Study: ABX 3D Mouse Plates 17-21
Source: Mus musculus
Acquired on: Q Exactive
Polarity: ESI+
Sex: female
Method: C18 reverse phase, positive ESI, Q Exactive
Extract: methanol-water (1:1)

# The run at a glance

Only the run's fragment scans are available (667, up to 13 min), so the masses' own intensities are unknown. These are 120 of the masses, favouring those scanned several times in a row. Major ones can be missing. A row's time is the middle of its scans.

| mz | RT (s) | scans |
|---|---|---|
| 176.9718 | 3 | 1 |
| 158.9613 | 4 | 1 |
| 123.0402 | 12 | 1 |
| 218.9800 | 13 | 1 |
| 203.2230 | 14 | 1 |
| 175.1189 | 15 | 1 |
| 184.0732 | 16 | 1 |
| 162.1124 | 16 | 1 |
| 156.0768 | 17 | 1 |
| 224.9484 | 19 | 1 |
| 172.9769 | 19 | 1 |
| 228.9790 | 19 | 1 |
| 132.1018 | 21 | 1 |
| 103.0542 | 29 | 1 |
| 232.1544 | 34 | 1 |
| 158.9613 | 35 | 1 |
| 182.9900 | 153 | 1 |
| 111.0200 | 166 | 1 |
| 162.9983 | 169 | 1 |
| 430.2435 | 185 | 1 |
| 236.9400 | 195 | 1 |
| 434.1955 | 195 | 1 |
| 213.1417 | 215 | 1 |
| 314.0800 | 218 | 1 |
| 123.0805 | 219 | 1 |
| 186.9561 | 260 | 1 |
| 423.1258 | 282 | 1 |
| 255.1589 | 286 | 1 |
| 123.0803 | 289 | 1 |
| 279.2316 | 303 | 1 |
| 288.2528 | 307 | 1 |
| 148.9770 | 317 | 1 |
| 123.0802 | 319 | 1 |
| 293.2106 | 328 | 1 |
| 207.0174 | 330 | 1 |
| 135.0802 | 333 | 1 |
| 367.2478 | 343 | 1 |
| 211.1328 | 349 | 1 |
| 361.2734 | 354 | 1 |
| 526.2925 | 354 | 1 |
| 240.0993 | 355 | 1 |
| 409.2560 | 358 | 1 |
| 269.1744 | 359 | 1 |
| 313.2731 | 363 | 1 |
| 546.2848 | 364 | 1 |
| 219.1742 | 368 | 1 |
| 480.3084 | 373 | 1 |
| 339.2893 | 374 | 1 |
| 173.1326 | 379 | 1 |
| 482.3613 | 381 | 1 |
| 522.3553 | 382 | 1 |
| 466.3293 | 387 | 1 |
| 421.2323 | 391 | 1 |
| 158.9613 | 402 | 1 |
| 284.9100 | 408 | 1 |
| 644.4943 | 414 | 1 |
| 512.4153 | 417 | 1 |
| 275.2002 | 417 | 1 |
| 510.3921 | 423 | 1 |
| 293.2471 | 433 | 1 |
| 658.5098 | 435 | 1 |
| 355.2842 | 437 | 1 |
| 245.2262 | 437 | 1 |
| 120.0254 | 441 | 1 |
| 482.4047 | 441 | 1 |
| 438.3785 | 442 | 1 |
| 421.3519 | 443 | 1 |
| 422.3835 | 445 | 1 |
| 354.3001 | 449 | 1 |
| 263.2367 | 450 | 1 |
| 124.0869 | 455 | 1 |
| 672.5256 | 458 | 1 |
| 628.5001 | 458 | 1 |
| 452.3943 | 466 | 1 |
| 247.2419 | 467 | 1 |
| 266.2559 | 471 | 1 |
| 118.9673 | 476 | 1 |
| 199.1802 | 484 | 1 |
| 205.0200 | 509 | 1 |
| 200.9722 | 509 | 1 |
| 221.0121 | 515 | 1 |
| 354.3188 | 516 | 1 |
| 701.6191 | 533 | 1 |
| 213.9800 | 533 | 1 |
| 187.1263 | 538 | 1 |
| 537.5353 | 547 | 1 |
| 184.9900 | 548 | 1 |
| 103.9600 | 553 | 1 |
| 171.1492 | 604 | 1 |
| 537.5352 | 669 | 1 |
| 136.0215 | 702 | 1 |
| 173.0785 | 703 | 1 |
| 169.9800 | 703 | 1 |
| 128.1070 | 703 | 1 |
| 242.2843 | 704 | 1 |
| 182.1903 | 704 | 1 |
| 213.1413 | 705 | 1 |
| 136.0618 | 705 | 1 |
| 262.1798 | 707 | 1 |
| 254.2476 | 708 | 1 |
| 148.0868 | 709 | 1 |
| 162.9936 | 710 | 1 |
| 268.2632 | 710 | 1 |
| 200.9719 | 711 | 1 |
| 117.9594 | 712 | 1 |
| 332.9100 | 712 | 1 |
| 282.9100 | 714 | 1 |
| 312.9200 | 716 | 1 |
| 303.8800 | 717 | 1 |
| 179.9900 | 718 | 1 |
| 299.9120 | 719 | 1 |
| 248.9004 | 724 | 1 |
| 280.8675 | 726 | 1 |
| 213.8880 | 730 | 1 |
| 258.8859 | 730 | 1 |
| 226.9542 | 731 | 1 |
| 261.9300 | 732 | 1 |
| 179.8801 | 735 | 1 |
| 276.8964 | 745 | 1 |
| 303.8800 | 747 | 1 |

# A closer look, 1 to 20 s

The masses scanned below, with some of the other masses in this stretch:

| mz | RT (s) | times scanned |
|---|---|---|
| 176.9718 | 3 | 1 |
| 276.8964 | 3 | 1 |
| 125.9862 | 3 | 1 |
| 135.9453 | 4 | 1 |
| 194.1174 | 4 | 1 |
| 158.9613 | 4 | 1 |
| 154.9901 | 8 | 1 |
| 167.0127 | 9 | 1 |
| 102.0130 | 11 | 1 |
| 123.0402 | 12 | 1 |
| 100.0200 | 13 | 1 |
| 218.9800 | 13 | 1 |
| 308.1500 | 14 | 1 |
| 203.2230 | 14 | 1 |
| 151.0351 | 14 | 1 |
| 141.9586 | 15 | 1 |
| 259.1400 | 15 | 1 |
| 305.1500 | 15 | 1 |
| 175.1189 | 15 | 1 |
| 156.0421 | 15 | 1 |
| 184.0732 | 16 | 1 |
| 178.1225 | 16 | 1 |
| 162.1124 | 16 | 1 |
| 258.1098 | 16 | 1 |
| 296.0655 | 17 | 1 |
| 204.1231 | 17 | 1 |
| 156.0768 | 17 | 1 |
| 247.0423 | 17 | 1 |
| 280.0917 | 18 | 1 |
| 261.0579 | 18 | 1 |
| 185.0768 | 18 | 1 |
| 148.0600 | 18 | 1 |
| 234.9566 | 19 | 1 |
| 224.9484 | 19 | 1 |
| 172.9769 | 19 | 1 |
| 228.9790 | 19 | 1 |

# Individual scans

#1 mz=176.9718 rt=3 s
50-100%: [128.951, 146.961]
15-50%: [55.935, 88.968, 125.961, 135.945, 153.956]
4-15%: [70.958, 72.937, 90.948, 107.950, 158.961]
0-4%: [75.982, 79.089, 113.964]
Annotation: Reads as inorganic or metal-containing ion.

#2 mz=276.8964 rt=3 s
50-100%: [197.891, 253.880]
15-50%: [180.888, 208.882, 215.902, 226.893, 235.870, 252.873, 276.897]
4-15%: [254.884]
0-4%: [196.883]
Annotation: Reads as inorganic or metal-containing ion.

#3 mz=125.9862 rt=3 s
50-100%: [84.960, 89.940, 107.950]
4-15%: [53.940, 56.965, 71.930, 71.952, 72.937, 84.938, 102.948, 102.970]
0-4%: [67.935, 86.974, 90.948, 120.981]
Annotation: Reads as inorganic or metal-containing ion.

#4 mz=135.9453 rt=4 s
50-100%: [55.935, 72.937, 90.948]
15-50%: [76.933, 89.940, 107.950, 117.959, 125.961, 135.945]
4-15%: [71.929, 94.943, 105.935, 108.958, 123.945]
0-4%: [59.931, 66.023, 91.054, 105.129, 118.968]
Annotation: Reads as inorganic or metal-containing ion.

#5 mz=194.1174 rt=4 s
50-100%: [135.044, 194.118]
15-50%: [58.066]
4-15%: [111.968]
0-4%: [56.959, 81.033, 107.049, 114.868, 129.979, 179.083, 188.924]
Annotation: Tentatively (4-carboxyphenyl)methyl-trimethylazanium, C[N+](C)(C)Cc1ccc(C(=O)O)cc1 (C11H16NO2, [M]+).
Annotated peaks:
m/z 194.118 precursor
m/z 135.044 C8H7O2+ (C3H9N lost)
m/z 58.066 C3H8N+
Ranked candidates for C11H16NO2 [M]+:
(4-carboxyphenyl)methyl-trimethylazanium, C[N+](C)(C)Cc1ccc(C(=O)O)cc1 (58%)
(3-carboxyphenyl)methyl-trimethylazanium, C[N+](C)(C)Cc1cccc(C(=O)O)c1 (6%)
not listed (36%)

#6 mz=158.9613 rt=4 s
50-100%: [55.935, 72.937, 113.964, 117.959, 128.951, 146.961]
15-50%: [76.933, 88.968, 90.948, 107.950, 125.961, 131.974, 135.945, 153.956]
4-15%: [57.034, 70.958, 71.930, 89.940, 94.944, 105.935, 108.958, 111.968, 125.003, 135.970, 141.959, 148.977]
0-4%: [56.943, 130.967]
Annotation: Reads as salt cluster ion.

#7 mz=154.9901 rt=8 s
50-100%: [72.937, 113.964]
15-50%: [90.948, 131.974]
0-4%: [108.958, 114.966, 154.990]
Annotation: Reads as inorganic or metal-containing ion.

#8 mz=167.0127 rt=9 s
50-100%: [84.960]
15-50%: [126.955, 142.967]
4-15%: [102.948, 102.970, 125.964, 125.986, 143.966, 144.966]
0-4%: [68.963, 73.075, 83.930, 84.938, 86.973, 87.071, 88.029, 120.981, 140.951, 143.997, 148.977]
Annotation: Reads as inorganic or metal-containing ion.

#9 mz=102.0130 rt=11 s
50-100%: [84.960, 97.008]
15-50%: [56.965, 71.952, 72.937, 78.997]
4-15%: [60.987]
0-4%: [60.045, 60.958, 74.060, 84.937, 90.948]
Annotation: Reads as inorganic or metal-containing ion.

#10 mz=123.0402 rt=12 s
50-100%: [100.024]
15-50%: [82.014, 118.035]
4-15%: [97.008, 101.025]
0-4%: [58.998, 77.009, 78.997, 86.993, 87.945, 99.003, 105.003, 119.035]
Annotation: Probably not a sample metabolite as such: magnesium adduct ion, MgC4H7N2O+.

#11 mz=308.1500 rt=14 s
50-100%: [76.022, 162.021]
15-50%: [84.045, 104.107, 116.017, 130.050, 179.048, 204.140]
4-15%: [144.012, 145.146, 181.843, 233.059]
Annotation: Unknown.

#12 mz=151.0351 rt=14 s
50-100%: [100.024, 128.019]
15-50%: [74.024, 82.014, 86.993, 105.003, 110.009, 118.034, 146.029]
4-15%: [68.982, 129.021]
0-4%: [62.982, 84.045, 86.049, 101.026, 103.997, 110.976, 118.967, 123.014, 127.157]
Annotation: Probably not a sample metabolite as such: magnesium adduct ion, MgC5H7N2O2+. This scan alone may not settle the call.

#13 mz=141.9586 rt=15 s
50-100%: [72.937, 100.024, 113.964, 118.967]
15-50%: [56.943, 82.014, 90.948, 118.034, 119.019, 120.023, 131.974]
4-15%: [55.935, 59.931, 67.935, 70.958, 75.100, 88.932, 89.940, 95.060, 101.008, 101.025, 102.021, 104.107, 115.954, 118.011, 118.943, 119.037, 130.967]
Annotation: Reads as inorganic or metal-containing ion. This scan alone may not settle the call.

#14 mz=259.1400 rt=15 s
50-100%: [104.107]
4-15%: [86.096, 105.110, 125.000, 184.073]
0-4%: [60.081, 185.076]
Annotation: Tentative formulas, best first: C10H19N4O4+, score 0.41.

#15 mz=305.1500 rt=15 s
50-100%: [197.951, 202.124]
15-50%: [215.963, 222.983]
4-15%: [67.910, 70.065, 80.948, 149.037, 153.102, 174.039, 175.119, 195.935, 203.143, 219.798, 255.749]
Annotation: Unknown.

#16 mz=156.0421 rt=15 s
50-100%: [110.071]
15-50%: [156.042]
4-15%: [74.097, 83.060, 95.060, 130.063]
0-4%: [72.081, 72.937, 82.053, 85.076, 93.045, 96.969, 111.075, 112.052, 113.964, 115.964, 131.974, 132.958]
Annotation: Reads as inorganic or metal-containing ion. This scan alone may not settle the call.

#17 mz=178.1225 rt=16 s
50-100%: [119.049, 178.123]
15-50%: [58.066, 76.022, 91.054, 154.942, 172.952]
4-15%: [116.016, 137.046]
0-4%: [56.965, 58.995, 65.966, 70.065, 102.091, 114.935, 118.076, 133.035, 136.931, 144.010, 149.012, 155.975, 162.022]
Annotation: Likely formula C11H16NO ([M]+, ion C11H16NO+).
Annotated peaks:
m/z 178.123 precursor
m/z 119.049 C8H7O+ (C3H9N lost)
m/z 91.054 C7H7+ (C4H9NO lost)
m/z 70.065 C4H8N+
m/z 58.066 C3H8N+
Ranked candidates for C11H16NO [M]+:
trimethyl(phenacyl)azanium, C[N+](C)(C)CC(=O)c1ccccc1 (20%)
(2-formylphenyl)methyl-trimethylazanium, C[N+](C)(C)Cc1ccccc1C=O (19%)
(3-formylphenyl)methyl-trimethylazanium, C[N+](C)(C)Cc1cccc(C=O)c1 (8%)
not listed (53%)

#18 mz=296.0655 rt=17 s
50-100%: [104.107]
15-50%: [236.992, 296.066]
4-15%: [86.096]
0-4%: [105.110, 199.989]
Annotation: [M+K]+ of C8H20NO6P, probably Glycero-3-phosphocholine, C[N+](C)(C)CCOP(=O)([O-])OCC(O)CO.
Annotated peaks:
m/z 296.066 precursor
m/z 236.992 C5H11KO6P+ (piece *CCOP(=O)([O-])OCC(O)CO)
m/z 104.107 C5H14NO+ choline
m/z 86.096 C5H12N+
Ranked candidates for C8H20NO6P [M+K]+:
Glycero-3-phosphocholine, C[N+](C)(C)CCOP(=O)([O-])OCC(O)CO (87%)
not listed (13%)

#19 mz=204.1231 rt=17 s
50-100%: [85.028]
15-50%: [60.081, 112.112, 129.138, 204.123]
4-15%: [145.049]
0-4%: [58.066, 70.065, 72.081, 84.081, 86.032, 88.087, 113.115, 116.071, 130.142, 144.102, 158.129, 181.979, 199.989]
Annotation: [M]+ of C9H18NO4; a weak lead is Acetylcarnitine, CC(=O)OC(CC(=O)O)C[N+](C)(C)C or something close to it.
Annotated peaks:
m/z 204.123 precursor
m/z 145.049 C6H9O4+ (C3H9N lost)
m/z 112.112 C7H14N+ (C2H4O4 lost)
m/z 85.028 C4H5O2+
m/z 60.081 C3H10N+

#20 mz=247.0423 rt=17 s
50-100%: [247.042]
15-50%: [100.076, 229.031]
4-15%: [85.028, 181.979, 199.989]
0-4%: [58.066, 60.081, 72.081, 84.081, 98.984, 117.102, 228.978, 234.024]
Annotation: Losses from the precursor: H2O to 229.031. Tentative formulas, best first: C5H15N2O5S2+, score 0.18.

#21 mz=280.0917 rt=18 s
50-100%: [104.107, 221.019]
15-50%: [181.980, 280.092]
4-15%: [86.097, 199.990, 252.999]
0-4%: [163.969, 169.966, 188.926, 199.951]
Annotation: Comes out with scan 18, and the two masses fit one molecule, C8H20NO6P, as [M+K]+ there and [M+Na]+ here. Best structure, with high confidence: Glycero-3-phosphocholine, C[N+](C)(C)CCOP(=O)([O-])OCC(O)CO (C8H20NO6P, [M+Na]+). Class: Glycerophospholipids.
Annotated peaks:
m/z 280.092 precursor
m/z 221.019 C5H11NaO6P+ (piece *CCOP(=O)([O-])OCC(O)CO)
m/z 104.107 C5H14NO+ choline
m/z 86.097 C5H12N+
Ranked candidates for C8H20NO6P [M+Na]+:
Glycero-3-phosphocholine, C[N+](C)(C)CCOP(=O)([O-])OCC(O)CO (96%)
not listed (4%)

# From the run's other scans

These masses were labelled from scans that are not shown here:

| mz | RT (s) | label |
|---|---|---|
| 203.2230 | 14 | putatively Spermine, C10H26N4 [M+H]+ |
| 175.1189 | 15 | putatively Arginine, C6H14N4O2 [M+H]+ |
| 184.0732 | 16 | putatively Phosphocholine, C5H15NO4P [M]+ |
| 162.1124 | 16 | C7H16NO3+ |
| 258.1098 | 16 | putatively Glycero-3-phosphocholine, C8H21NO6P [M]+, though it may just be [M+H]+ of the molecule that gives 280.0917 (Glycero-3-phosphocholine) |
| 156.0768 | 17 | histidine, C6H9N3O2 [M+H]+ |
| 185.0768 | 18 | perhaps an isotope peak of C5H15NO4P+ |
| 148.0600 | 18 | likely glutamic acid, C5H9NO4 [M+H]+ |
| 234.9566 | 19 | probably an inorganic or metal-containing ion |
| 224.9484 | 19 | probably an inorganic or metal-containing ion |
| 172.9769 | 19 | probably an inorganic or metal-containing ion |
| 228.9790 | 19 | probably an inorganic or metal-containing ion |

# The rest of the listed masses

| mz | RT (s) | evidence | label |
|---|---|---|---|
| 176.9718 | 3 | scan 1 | probably an inorganic or metal-containing ion |
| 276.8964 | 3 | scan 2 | probably an inorganic or metal-containing ion |
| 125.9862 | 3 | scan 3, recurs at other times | probably an inorganic or metal-containing ion (perhaps background, or a peak's tail) |
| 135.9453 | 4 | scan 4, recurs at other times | probably an inorganic or metal-containing ion (perhaps background, or a peak's tail) |
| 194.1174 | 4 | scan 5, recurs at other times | tentatively (4-carboxyphenyl)methyl-trimethylazanium, C11H16NO2 [M]+, usually a lab contaminant (perhaps background, or a peak's tail) |
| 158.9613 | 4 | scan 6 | probably a salt cluster ion |
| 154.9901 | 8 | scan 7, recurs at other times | probably an inorganic or metal-containing ion (perhaps background, or a peak's tail) |
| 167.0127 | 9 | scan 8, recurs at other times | probably an inorganic or metal-containing ion (perhaps background, or a peak's tail) |
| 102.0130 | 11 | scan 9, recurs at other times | probably an inorganic or metal-containing ion (perhaps background, or a peak's tail) |
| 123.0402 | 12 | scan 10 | probably a magnesium adduct ion |
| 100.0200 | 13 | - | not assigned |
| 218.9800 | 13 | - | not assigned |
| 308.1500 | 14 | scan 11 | not assigned |
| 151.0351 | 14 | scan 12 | probably a magnesium adduct ion |
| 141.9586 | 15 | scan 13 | probably an inorganic or metal-containing ion |
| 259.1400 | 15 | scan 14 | not assigned |
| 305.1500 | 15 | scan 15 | not assigned |
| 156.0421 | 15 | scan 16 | probably an inorganic or metal-containing ion |
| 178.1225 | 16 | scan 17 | probably C11H16NO [M]+ |
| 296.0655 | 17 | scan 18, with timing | probably [M+K]+ of the molecule that gives 280.0917 (Glycero-3-phosphocholine) |
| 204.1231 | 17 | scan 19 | tentatively Acetylcarnitine or an isomer, C9H18NO4 [M]+ |
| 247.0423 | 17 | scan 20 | not assigned |
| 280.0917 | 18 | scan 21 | Glycero-3-phosphocholine, C8H20NO6P [M+Na]+ |
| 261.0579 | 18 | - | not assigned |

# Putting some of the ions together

- At 18 s, 2 masses probably come from one molecule, Glycero-3-phosphocholine (C8H20NO6P): 280.0917 [M+Na]+ and 296.0655 [M+K]+.